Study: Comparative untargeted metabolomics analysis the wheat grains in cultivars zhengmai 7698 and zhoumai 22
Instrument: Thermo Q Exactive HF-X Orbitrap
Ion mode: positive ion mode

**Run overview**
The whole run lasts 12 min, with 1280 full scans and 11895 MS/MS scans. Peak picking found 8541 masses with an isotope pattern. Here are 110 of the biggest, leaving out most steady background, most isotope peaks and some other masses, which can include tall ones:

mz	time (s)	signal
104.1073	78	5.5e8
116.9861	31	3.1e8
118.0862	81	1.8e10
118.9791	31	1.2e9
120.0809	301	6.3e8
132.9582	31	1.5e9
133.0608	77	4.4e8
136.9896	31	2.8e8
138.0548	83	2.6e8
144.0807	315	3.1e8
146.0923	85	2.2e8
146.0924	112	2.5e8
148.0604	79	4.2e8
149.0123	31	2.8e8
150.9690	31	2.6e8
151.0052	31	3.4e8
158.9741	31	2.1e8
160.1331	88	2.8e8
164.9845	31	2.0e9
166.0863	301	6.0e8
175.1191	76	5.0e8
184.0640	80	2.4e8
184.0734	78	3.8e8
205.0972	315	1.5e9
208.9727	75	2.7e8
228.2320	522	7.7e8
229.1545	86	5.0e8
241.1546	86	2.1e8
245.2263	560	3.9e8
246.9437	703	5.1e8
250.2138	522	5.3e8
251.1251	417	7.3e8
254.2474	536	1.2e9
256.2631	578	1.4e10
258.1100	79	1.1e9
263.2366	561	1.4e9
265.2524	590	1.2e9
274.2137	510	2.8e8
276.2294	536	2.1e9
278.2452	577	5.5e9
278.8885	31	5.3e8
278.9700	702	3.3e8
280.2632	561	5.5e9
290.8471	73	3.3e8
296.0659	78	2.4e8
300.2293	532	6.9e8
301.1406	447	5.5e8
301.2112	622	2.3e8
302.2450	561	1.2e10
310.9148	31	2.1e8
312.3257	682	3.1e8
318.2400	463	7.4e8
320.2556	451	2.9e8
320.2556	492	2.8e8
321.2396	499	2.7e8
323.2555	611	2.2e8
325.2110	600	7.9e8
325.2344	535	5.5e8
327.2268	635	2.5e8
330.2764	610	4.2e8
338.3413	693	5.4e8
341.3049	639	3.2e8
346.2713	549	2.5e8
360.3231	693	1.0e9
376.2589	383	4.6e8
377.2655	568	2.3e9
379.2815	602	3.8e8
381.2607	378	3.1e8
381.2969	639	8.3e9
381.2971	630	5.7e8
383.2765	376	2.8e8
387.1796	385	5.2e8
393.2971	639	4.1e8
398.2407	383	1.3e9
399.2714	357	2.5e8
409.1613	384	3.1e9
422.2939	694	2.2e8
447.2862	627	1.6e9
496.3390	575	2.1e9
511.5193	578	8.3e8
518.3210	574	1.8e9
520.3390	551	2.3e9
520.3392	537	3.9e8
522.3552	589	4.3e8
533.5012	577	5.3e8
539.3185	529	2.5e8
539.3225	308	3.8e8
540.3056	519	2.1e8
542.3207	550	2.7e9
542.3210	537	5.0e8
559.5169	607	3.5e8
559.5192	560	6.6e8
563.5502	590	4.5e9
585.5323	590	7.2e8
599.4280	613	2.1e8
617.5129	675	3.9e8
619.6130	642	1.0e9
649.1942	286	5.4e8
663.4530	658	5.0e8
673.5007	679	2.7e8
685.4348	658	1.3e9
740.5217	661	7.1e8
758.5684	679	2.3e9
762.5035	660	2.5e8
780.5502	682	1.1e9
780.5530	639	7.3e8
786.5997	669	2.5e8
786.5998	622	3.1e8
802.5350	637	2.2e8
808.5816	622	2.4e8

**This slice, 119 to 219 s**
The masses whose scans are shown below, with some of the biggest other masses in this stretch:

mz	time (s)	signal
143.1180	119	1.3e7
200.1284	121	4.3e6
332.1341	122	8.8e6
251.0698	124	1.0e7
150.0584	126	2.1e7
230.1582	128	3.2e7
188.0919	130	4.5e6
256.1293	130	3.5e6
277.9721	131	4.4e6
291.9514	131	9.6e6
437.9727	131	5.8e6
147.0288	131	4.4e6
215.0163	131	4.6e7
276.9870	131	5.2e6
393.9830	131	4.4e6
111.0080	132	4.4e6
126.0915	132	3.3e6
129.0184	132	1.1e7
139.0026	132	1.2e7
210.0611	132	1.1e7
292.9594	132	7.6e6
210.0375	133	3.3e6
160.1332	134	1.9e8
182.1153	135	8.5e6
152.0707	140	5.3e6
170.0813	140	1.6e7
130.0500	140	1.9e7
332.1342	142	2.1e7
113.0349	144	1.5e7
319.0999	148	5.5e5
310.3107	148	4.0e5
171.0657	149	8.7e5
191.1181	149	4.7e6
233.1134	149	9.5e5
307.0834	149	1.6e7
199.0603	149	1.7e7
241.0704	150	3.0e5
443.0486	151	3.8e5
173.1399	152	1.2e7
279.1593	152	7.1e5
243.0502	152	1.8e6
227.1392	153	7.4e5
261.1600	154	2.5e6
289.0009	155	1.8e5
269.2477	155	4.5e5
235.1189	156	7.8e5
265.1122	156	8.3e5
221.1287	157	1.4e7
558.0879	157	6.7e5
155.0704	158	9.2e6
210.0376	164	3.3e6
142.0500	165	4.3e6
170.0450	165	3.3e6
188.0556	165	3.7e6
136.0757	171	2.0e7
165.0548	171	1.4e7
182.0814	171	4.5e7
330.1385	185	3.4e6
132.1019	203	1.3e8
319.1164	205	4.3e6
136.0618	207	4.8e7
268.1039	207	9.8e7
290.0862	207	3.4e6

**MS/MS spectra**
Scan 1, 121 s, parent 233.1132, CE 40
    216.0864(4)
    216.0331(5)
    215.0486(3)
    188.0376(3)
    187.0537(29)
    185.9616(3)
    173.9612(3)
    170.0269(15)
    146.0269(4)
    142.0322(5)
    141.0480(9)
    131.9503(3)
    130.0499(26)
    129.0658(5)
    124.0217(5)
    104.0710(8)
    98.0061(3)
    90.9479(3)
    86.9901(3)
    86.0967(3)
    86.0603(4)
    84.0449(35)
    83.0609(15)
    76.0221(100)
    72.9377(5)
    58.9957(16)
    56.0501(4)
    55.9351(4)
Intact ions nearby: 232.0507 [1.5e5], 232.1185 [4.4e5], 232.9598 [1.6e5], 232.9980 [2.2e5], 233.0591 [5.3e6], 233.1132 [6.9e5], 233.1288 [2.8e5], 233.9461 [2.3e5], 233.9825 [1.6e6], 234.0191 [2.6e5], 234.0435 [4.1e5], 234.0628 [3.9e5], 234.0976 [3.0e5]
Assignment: Tentative composition C9H17N2O5+. The call may need more than this one scan. The spectrum may be mixed.

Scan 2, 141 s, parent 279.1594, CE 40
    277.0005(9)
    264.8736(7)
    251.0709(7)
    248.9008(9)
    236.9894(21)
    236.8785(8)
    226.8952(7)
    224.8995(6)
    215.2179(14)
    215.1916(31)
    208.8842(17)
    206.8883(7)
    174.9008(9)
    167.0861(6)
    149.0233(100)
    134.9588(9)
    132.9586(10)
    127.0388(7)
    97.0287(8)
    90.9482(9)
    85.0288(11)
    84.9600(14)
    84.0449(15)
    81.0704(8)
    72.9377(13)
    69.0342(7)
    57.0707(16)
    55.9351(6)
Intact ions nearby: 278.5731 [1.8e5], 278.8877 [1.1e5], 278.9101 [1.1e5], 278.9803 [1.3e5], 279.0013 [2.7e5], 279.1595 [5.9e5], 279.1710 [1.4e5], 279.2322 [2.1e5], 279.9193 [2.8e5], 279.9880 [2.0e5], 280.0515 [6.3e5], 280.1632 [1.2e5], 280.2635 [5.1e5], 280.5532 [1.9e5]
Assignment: Composition C16H23O4+; not identified further. (p = 0.95). Likely class: Benzene and substituted derivatives.
Annotated peaks: 57.0707 C4H9+ | 69.0342 C4H5O+ | 81.0704 C6H9+ | 85.0288 C4H5O2+ | 97.0287 C5H5O2+ | 127.0388 C6H7O3+ | 149.0233 C8H5O3+ | 167.0861 C13H11+
Candidates for C16H22O4 [M+H]+, with the chance of each: Dibutyl phthalate, CCCCOC(=O)c1ccccc1C(=O)OCCCC (26%) | Diisobutyl phthalate, CC(C)COC(=O)c1ccccc1C(=O)OCC(C)C (4%) | Octyl hydrogen phthalate, CCCCCCCCOC(=O)c1ccccc1C(=O)O (4%) | something else (66%)

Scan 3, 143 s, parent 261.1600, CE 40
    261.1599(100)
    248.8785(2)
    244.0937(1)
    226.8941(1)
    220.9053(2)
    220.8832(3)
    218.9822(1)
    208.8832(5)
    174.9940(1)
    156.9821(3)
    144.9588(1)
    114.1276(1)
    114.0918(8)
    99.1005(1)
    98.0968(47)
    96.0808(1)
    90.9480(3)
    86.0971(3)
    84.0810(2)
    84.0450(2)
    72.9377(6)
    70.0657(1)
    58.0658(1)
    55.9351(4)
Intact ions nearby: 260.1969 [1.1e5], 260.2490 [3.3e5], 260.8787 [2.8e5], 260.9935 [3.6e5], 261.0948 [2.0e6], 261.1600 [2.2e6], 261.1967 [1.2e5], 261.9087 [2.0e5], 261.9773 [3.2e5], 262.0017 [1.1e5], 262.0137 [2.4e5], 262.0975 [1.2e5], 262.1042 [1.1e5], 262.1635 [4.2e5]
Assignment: Fragments with one fitting formula: 114.0918 C6H12NO+, 98.0968 C6H12N+, 86.0971 C5H12N+. Candidate ion formulas, none certain: C15H21N2O2+, score 0.47. The spectrum may be mixed.

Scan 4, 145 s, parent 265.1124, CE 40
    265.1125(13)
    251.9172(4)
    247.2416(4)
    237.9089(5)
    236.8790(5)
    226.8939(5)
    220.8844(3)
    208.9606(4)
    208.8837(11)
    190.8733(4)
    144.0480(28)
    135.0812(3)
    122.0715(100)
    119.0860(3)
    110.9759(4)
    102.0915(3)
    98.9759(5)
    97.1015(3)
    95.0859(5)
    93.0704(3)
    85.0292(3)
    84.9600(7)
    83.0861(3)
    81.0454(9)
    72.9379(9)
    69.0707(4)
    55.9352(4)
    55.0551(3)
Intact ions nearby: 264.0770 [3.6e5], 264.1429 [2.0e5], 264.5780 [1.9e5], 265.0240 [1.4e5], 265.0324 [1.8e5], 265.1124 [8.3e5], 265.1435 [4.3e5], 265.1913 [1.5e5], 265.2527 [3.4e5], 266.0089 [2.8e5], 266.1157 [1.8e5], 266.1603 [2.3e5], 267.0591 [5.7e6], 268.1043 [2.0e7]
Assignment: Composition C12H17N4OS+; not identified further. (p = 0.98). Likely class: Diazines.
Annotated peaks: 81.0454 C4H5N2+ | 95.0859 C7H11+ | 122.0715 C6H8N3+ | 144.0480 C6H10NOS+ | 265.1125 C12H17N4OS+ (precursor)

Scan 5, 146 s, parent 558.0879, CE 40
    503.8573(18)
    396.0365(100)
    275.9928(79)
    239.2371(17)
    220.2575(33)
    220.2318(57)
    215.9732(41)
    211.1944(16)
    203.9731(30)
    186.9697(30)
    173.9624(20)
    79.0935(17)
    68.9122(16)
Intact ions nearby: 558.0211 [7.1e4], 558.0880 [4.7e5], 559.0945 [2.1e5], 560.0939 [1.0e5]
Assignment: Reads as inorganic or metal-containing ion. This scan alone may not settle the call. (p = 0.78)

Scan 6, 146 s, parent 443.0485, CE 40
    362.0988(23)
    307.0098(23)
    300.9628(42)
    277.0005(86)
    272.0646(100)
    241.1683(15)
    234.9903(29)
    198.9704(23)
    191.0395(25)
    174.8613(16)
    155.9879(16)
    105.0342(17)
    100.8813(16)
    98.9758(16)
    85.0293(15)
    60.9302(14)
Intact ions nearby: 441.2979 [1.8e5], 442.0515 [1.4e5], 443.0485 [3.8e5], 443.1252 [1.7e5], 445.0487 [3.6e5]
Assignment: Fragments with one fitting formula: 85.0293 C4H5O2+.

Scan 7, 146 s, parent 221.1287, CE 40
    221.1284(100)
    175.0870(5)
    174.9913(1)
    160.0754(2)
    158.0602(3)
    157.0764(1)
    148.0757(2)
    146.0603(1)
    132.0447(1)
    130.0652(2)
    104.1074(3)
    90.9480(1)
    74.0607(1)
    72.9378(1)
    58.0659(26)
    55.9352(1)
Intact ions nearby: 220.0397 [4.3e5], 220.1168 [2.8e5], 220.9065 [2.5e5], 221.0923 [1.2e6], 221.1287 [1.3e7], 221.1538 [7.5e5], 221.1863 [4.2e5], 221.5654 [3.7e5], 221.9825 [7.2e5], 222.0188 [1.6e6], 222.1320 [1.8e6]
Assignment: Ion C12H17N2O2+, likely [M+H]+ of C12H16N2O2; structure open. (p = 0.80).
Annotated peaks: 58.0659 C3H8N+ | 130.0652 C9H8N+ | 148.0757 C9H10NO+ | 158.0602 C10H8NO+ | 160.0754 C10H10NO+ | 175.0870 C10H11N2O+ | 221.1284 C12H17N2O2+ (precursor)
Candidates for C12H16N2O2 [M+H]+, with the chance of each: O=c1cccc2n1CC1CC2CN(CO)C1 (46%) | C[N+]1([O-])CC2CC(C1)c1cccc(=O)n1C2 (3%) | something else (51%)

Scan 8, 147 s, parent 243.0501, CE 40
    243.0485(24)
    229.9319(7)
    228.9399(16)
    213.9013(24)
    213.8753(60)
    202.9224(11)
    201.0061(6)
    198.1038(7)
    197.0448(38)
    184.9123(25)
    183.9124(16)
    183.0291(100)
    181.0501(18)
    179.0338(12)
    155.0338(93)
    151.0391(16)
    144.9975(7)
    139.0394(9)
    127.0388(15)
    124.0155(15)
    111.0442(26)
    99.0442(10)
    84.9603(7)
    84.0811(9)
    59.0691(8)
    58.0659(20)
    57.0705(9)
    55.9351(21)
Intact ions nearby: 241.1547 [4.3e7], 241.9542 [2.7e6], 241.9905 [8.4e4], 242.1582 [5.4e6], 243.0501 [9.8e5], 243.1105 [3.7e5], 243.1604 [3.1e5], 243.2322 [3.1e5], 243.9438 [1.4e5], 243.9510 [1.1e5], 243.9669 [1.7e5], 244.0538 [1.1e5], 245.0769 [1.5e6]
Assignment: Composition C10H11O7+; not identified further. (p = 0.95).
Annotated peaks: 99.0442 C5H7O2+ | 111.0442 C6H7O2+ | 124.0155 C6H4O3+• | 127.0388 C6H7O3+ | 139.0394 C7H7O3+ | 151.0391 C8H7O3+ | 155.0338 C7H7O4+ | 179.0338 C9H7O4+ | 181.0501 C9H9O4+ | 183.0291 C8H7O5+ | 197.0448 C9H9O5+ | 243.0485 C10H11O7+ (precursor)

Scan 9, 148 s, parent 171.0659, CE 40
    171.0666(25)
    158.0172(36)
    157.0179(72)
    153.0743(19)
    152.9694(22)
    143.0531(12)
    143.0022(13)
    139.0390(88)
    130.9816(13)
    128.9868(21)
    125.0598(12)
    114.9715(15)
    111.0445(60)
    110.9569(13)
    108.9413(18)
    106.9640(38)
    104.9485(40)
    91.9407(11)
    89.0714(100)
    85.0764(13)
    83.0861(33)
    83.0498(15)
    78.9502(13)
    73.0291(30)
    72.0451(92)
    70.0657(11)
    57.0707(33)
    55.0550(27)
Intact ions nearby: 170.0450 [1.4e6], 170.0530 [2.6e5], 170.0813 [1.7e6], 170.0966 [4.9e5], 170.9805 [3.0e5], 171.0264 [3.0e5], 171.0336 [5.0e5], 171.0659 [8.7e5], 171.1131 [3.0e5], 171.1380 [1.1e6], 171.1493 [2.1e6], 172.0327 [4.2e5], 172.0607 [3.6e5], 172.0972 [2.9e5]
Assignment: Mass differences fit CH4O to 139.0390, C2H4O2 to 111.0445. Fragments with one fitting formula: 111.0445 C6H7O2+, 89.0714 C3H9N2O+, 83.0861 C6H11+, 83.0498 C5H7O+, 73.0291 C3H5O2+, 57.0707 C4H9+, 55.0550 C4H7+. The spectrum may be mixed.

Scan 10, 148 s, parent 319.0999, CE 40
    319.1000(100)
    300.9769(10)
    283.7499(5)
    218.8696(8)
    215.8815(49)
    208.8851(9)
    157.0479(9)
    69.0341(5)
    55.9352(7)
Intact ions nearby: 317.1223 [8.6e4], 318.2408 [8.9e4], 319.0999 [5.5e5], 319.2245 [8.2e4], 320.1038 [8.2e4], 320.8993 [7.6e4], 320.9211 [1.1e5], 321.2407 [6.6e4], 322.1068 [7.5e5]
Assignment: Mass differences fit C6H10O5 to 157.0479. Fragments with one fitting formula: 69.0341 C4H5O+.

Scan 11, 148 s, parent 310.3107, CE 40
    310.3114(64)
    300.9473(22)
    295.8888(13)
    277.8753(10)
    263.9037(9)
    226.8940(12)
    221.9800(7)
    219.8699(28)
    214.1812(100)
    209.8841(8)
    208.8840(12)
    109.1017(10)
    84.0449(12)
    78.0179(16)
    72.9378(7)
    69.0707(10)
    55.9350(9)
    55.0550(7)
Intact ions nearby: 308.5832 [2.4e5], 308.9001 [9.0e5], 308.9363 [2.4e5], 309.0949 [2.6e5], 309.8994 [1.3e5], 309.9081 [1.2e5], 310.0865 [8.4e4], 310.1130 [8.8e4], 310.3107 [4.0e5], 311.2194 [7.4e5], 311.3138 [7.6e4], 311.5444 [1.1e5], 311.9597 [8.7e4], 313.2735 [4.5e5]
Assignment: Fragments with one fitting formula: 109.1017 C8H13+, 84.0449 C4H6NO+, 69.0707 C5H9+, 55.0550 C4H7+. The spectrum may be mixed.

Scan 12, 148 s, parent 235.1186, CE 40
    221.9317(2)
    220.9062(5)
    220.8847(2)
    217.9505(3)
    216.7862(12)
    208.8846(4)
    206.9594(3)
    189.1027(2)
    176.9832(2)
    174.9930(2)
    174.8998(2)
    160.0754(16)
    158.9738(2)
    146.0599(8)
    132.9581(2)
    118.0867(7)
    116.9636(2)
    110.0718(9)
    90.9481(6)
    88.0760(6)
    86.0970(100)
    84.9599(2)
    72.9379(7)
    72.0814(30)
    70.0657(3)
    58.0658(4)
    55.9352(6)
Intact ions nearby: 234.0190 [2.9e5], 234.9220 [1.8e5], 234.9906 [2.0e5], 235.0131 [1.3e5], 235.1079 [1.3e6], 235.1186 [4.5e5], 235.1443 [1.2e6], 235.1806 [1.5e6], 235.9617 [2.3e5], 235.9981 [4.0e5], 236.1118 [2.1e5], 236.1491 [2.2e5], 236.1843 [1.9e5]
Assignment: Tentatively Cyclo(his-pro), O=C1C(Cc2cnc[nH]2)N=C(O)C2CCCN12 (C11H14N4O2, [M+H]+). The call may need more than this one scan. (p = 0.51) The spectrum may be mixed.
Annotated peaks: 58.0658 C3H8N+ | 72.0814 C4H10N+ | 86.0970 C5H12N+ | 88.0760 C4H10NO+ | 110.0718 C5H8N3+ | 118.0867 C5H12NO2+ | 146.0599 C9H8NO+ | 160.0754 C10H10NO+
Candidates for C11H14N4O2 [M+H]+, with the chance of each: Cyclo(his-pro), O=C1C(Cc2cnc[nH]2)N=C(O)C2CCCN12 (51%) | O=C1NC(Cc2ncc[nH]2)C(=O)N2CCCC12 (3%) | something else (46%)

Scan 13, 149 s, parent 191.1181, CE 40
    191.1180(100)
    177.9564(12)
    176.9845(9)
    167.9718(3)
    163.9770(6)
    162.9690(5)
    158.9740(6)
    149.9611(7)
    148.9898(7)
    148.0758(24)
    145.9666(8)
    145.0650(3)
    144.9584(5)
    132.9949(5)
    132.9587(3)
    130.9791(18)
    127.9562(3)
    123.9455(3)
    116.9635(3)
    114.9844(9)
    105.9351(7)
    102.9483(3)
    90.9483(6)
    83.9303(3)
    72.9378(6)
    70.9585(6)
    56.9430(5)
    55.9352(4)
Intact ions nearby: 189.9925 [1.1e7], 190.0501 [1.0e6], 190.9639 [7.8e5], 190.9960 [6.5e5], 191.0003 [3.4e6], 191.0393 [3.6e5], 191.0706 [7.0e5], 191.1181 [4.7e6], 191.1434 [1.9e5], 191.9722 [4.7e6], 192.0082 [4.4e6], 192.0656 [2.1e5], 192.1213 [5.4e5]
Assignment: Reads as inorganic or metal-containing ion. (p = 0.80) The spectrum may be mixed.

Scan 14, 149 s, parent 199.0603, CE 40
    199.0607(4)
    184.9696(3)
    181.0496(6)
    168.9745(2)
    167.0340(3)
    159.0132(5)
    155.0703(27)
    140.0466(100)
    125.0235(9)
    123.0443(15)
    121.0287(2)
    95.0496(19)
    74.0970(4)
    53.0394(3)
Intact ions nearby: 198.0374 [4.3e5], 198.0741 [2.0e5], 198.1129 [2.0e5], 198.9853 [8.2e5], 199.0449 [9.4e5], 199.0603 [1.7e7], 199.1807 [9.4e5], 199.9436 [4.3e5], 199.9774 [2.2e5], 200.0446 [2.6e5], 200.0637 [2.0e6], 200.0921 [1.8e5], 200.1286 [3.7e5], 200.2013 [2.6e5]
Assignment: C9H10O5, seen as [M+H]+. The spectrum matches Syringic acid, COc1cc(C(=O)O)cc(OC)c1O (MSI level 2). (Benzene and substituted derivatives).
Annotated peaks: 95.0496 C6H7O+ | 121.0287 C7H5O2+ | 123.0443 C7H7O2+ | 125.0235 C6H5O3+ | 140.0466 C7H8O3+• | 155.0703 C8H11O3+ | 167.0340 C8H7O4+ | 181.0496 C9H9O4+ | 199.0607 C9H11O5+ (precursor)

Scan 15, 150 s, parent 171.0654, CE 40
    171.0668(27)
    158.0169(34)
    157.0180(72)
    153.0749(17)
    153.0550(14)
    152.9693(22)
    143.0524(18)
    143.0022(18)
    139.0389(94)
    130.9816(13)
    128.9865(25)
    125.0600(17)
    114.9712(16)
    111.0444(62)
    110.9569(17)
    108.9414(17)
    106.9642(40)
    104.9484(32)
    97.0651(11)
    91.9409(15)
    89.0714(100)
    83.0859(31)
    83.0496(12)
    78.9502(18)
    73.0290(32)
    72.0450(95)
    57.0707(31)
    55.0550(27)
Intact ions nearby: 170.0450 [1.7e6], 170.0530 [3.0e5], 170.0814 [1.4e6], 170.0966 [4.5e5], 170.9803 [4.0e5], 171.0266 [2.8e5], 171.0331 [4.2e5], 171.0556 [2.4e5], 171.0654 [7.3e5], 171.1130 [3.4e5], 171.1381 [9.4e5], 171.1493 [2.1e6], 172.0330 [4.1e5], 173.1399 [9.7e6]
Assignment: Mass differences fit CH4O to 139.0389, C2H4O2 to 111.0444. Fragments with one fitting formula: 153.0550 C8H9O3+, 125.0600 C7H9O2+, 111.0444 C6H7O2+, 97.0651 C6H9O+, 89.0714 C3H9N2O+, 83.0859 C6H11+, 83.0496 C5H7O+, 73.0290 C3H5O2+, 57.0707 C4H9+, 55.0550 C4H7+. The spectrum may be mixed.

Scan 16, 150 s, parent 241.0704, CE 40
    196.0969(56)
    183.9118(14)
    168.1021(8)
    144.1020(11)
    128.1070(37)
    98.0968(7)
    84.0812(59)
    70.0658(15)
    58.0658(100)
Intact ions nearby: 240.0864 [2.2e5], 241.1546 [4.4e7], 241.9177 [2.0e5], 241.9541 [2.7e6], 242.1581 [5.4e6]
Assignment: Fragments with one fitting formula: 70.0658 C4H8N+, 58.0658 C3H8N+. Commonly read as 70.0658 (proline immonium), though other structures fit. The spectrum may be mixed.

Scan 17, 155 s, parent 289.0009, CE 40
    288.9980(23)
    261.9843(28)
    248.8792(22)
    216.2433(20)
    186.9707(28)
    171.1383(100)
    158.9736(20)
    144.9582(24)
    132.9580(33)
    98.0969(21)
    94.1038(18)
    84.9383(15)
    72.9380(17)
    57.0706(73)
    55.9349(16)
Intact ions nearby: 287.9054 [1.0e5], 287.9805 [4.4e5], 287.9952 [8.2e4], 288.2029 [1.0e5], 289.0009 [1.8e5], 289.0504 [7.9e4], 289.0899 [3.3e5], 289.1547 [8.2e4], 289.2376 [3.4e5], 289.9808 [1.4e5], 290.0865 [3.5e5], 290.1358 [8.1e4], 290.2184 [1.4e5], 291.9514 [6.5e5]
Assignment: Fragments with one fitting formula: 57.0706 C4H9+. The spectrum may be mixed.

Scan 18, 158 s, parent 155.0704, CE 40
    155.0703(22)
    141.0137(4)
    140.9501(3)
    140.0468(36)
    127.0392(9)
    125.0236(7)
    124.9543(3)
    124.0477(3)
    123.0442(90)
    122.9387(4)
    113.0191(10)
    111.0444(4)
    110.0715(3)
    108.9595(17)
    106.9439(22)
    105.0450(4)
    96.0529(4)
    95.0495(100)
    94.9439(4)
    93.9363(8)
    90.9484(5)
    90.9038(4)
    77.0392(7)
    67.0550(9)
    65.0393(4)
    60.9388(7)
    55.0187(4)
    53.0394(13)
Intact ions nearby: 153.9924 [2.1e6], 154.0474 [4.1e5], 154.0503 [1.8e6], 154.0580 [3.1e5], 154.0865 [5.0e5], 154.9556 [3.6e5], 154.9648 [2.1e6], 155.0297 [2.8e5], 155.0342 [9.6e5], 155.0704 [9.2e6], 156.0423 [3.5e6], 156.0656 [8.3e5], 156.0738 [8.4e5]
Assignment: Composition C8H11O3+; not identified further. Possibly formed in the source. (p = 1.00).
Annotated peaks: 53.0394 C4H5+ | 65.0393 C5H5+ | 67.0550 C5H7+ | 77.0392 C6H5+ | 95.0495 C6H7O+ | 111.0444 C6H7O2+ | 123.0442 C7H7O2+ | 125.0236 C6H5O3+ | 127.0392 C6H7O3+ | 140.0468 C7H8O3+• | 155.0703 C8H11O3+ (precursor)

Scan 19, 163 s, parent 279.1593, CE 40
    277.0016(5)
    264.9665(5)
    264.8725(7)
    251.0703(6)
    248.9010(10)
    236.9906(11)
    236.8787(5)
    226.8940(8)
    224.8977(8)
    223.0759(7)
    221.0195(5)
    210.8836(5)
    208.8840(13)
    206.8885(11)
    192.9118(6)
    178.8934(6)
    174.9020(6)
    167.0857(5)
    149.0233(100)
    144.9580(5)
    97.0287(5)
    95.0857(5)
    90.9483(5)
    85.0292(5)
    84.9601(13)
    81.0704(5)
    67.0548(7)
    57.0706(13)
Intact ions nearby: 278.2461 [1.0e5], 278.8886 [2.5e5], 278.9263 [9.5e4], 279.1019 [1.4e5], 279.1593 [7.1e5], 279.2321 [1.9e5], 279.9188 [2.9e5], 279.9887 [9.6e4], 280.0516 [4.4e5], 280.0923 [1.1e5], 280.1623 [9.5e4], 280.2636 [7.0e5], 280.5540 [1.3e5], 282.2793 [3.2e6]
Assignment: Composition C16H23O4+; not identified further. (p = 0.99). Likely class: Benzene and substituted derivatives.
Annotated peaks: 57.0706 C4H9+ | 67.0548 C5H7+ | 81.0704 C6H9+ | 85.0292 C4H5O2+ | 95.0857 C7H11+ | 97.0287 C5H5O2+ | 149.0233 C8H5O3+ | 167.0857 C13H11+
Candidates for C16H22O4 [M+H]+, with the chance of each: Octyl hydrogen phthalate, CCCCCCCCOC(=O)c1ccccc1C(=O)O (9%) | Diisobutyl phthalate, CC(C)COC(=O)c1ccccc1C(=O)OCC(C)C (7%) | Dibutyl phthalate, CCCCOC(=O)c1ccccc1C(=O)OCCCC (6%) | something else (78%)

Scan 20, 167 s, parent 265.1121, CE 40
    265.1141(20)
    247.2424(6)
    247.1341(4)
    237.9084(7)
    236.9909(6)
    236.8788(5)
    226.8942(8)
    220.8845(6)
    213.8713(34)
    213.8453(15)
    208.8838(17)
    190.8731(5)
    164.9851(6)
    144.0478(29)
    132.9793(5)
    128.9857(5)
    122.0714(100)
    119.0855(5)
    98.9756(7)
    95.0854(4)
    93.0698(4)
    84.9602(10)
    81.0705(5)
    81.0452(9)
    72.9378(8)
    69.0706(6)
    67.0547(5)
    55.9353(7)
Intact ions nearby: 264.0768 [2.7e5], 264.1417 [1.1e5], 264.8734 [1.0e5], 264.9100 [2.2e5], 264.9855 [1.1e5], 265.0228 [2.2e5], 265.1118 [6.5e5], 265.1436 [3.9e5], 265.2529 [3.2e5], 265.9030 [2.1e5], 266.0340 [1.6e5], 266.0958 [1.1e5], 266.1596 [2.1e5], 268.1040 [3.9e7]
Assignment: Composition C12H17N4OS+; not identified further. (p = 0.95).
Annotated peaks: 67.0547 C5H7+ | 69.0706 C5H9+ | 81.0452 C4H5N2+ | 81.0705 C6H9+ | 93.0698 C7H9+ | 95.0854 C7H11+ | 119.0855 C9H11+ | 122.0714 C6H8N3+ | 144.0478 C6H10NOS+ | 265.1141 C12H17N4OS+ (precursor)

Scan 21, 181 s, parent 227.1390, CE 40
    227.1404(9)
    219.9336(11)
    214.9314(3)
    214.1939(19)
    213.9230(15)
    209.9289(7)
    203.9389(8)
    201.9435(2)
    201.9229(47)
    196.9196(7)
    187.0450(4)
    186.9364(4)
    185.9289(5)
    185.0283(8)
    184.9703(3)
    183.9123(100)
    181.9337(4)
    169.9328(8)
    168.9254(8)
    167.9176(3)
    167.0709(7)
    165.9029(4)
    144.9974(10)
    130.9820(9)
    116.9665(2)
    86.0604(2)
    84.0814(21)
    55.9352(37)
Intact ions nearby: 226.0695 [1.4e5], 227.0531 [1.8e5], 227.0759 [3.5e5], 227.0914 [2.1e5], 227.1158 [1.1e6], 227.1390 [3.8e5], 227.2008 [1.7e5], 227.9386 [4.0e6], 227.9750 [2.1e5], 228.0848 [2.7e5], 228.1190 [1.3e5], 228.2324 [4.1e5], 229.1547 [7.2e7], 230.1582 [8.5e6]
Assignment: Tentative composition C11H19N2O3+. The call may need more than this one scan. Much of the strong signal is not assigned to this ion. The spectrum may be mixed.

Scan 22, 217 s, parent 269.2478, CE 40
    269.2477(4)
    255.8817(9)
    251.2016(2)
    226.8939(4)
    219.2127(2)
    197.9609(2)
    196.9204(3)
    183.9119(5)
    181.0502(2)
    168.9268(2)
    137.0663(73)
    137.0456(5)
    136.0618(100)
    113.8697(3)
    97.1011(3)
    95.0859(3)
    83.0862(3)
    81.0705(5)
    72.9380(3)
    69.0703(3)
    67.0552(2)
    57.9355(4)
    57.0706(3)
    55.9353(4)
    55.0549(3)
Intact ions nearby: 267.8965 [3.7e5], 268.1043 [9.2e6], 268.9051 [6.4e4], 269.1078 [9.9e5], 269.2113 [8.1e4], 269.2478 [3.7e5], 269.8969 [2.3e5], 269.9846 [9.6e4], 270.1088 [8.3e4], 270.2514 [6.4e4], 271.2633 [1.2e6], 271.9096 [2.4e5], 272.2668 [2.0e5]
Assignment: Tentative composition C17H33O2+. The call may need more than this one scan. Much of the strong signal is not assigned to this ion. The spectrum may be mixed.

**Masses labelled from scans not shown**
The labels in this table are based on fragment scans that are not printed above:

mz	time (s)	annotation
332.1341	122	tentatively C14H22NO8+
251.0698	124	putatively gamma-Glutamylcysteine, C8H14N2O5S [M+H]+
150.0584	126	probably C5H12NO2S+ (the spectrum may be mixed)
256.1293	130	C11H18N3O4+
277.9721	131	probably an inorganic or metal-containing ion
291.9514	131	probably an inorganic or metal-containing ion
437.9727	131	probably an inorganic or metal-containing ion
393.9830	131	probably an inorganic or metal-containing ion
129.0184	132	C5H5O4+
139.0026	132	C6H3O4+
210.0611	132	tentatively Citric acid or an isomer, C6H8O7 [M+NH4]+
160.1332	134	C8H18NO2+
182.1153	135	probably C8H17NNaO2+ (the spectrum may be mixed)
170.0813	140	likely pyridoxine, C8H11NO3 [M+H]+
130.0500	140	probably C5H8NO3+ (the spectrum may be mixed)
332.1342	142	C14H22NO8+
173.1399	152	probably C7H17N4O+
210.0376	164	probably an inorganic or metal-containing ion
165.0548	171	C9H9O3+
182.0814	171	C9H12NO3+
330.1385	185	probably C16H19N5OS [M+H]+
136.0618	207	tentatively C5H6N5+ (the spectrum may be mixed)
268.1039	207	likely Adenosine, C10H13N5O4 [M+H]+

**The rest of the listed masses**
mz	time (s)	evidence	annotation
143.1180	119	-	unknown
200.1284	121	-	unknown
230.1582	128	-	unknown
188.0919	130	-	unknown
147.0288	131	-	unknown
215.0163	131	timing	probably [M+Na]+ of the molecule that gives 210.0611 (tentatively Citric acid or an isomer)
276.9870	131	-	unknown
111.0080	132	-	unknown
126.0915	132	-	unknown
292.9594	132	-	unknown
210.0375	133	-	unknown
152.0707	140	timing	probably [M+H-H2O]+ of the molecule that gives 170.0813 (likely pyridoxine)
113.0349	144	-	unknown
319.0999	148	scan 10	unknown
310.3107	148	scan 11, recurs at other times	unknown (perhaps background, or a peak's tail)
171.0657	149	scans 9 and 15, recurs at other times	unknown (perhaps background, or a peak's tail)
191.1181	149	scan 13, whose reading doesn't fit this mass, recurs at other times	unknown (perhaps background, or a peak's tail)
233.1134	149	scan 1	tentatively C9H17N2O5+ (the spectrum may be mixed)
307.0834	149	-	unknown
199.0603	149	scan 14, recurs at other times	putatively Syringic acid, C9H10O5 [M+H]+ (perhaps background, or a peak's tail)
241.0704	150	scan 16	unknown
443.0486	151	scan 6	unknown
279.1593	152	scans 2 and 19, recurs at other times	C16H23O4+ (perhaps background, or a peak's tail)
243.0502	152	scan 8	C10H11O7+
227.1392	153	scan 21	tentatively C11H19N2O3+ (the spectrum may be mixed)
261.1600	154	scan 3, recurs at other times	unknown (perhaps background, or a peak's tail)
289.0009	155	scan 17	unknown
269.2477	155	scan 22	tentatively C17H33O2+ (the spectrum may be mixed)
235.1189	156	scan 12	tentatively Cyclo(his-pro), C11H14N4O2 [M+H]+ (the spectrum may be mixed)
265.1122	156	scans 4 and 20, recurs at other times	C12H17N4OS+ (perhaps background, or a peak's tail)
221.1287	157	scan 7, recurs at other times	probably C12H16N2O2 [M+H]+ (perhaps background, or a peak's tail)
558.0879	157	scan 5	probably an inorganic or metal-containing ion
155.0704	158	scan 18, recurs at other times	C8H11O3+ (perhaps background, or a peak's tail)
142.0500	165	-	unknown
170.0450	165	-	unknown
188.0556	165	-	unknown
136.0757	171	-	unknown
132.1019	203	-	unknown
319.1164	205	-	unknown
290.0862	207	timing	probably [M+Na]+ of the molecule that gives 268.1039 (likely Adenosine)

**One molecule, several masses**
- At 132 s, 2 masses probably come from one molecule, tentatively Citric acid or an isomer (C6H8O7): 210.0611 [M+NH4]+ and 215.0163 [M+Na]+.
- At 140 s, 2 masses probably come from one molecule, likely pyridoxine (C8H11NO3): 170.0813 [M+H]+ and 152.0707 [M+H-H2O]+.
- At 207 s, 2 masses probably come from one molecule, likely Adenosine (C10H13N5O4): 268.1039 [M+H]+ and 290.0862 [M+Na]+.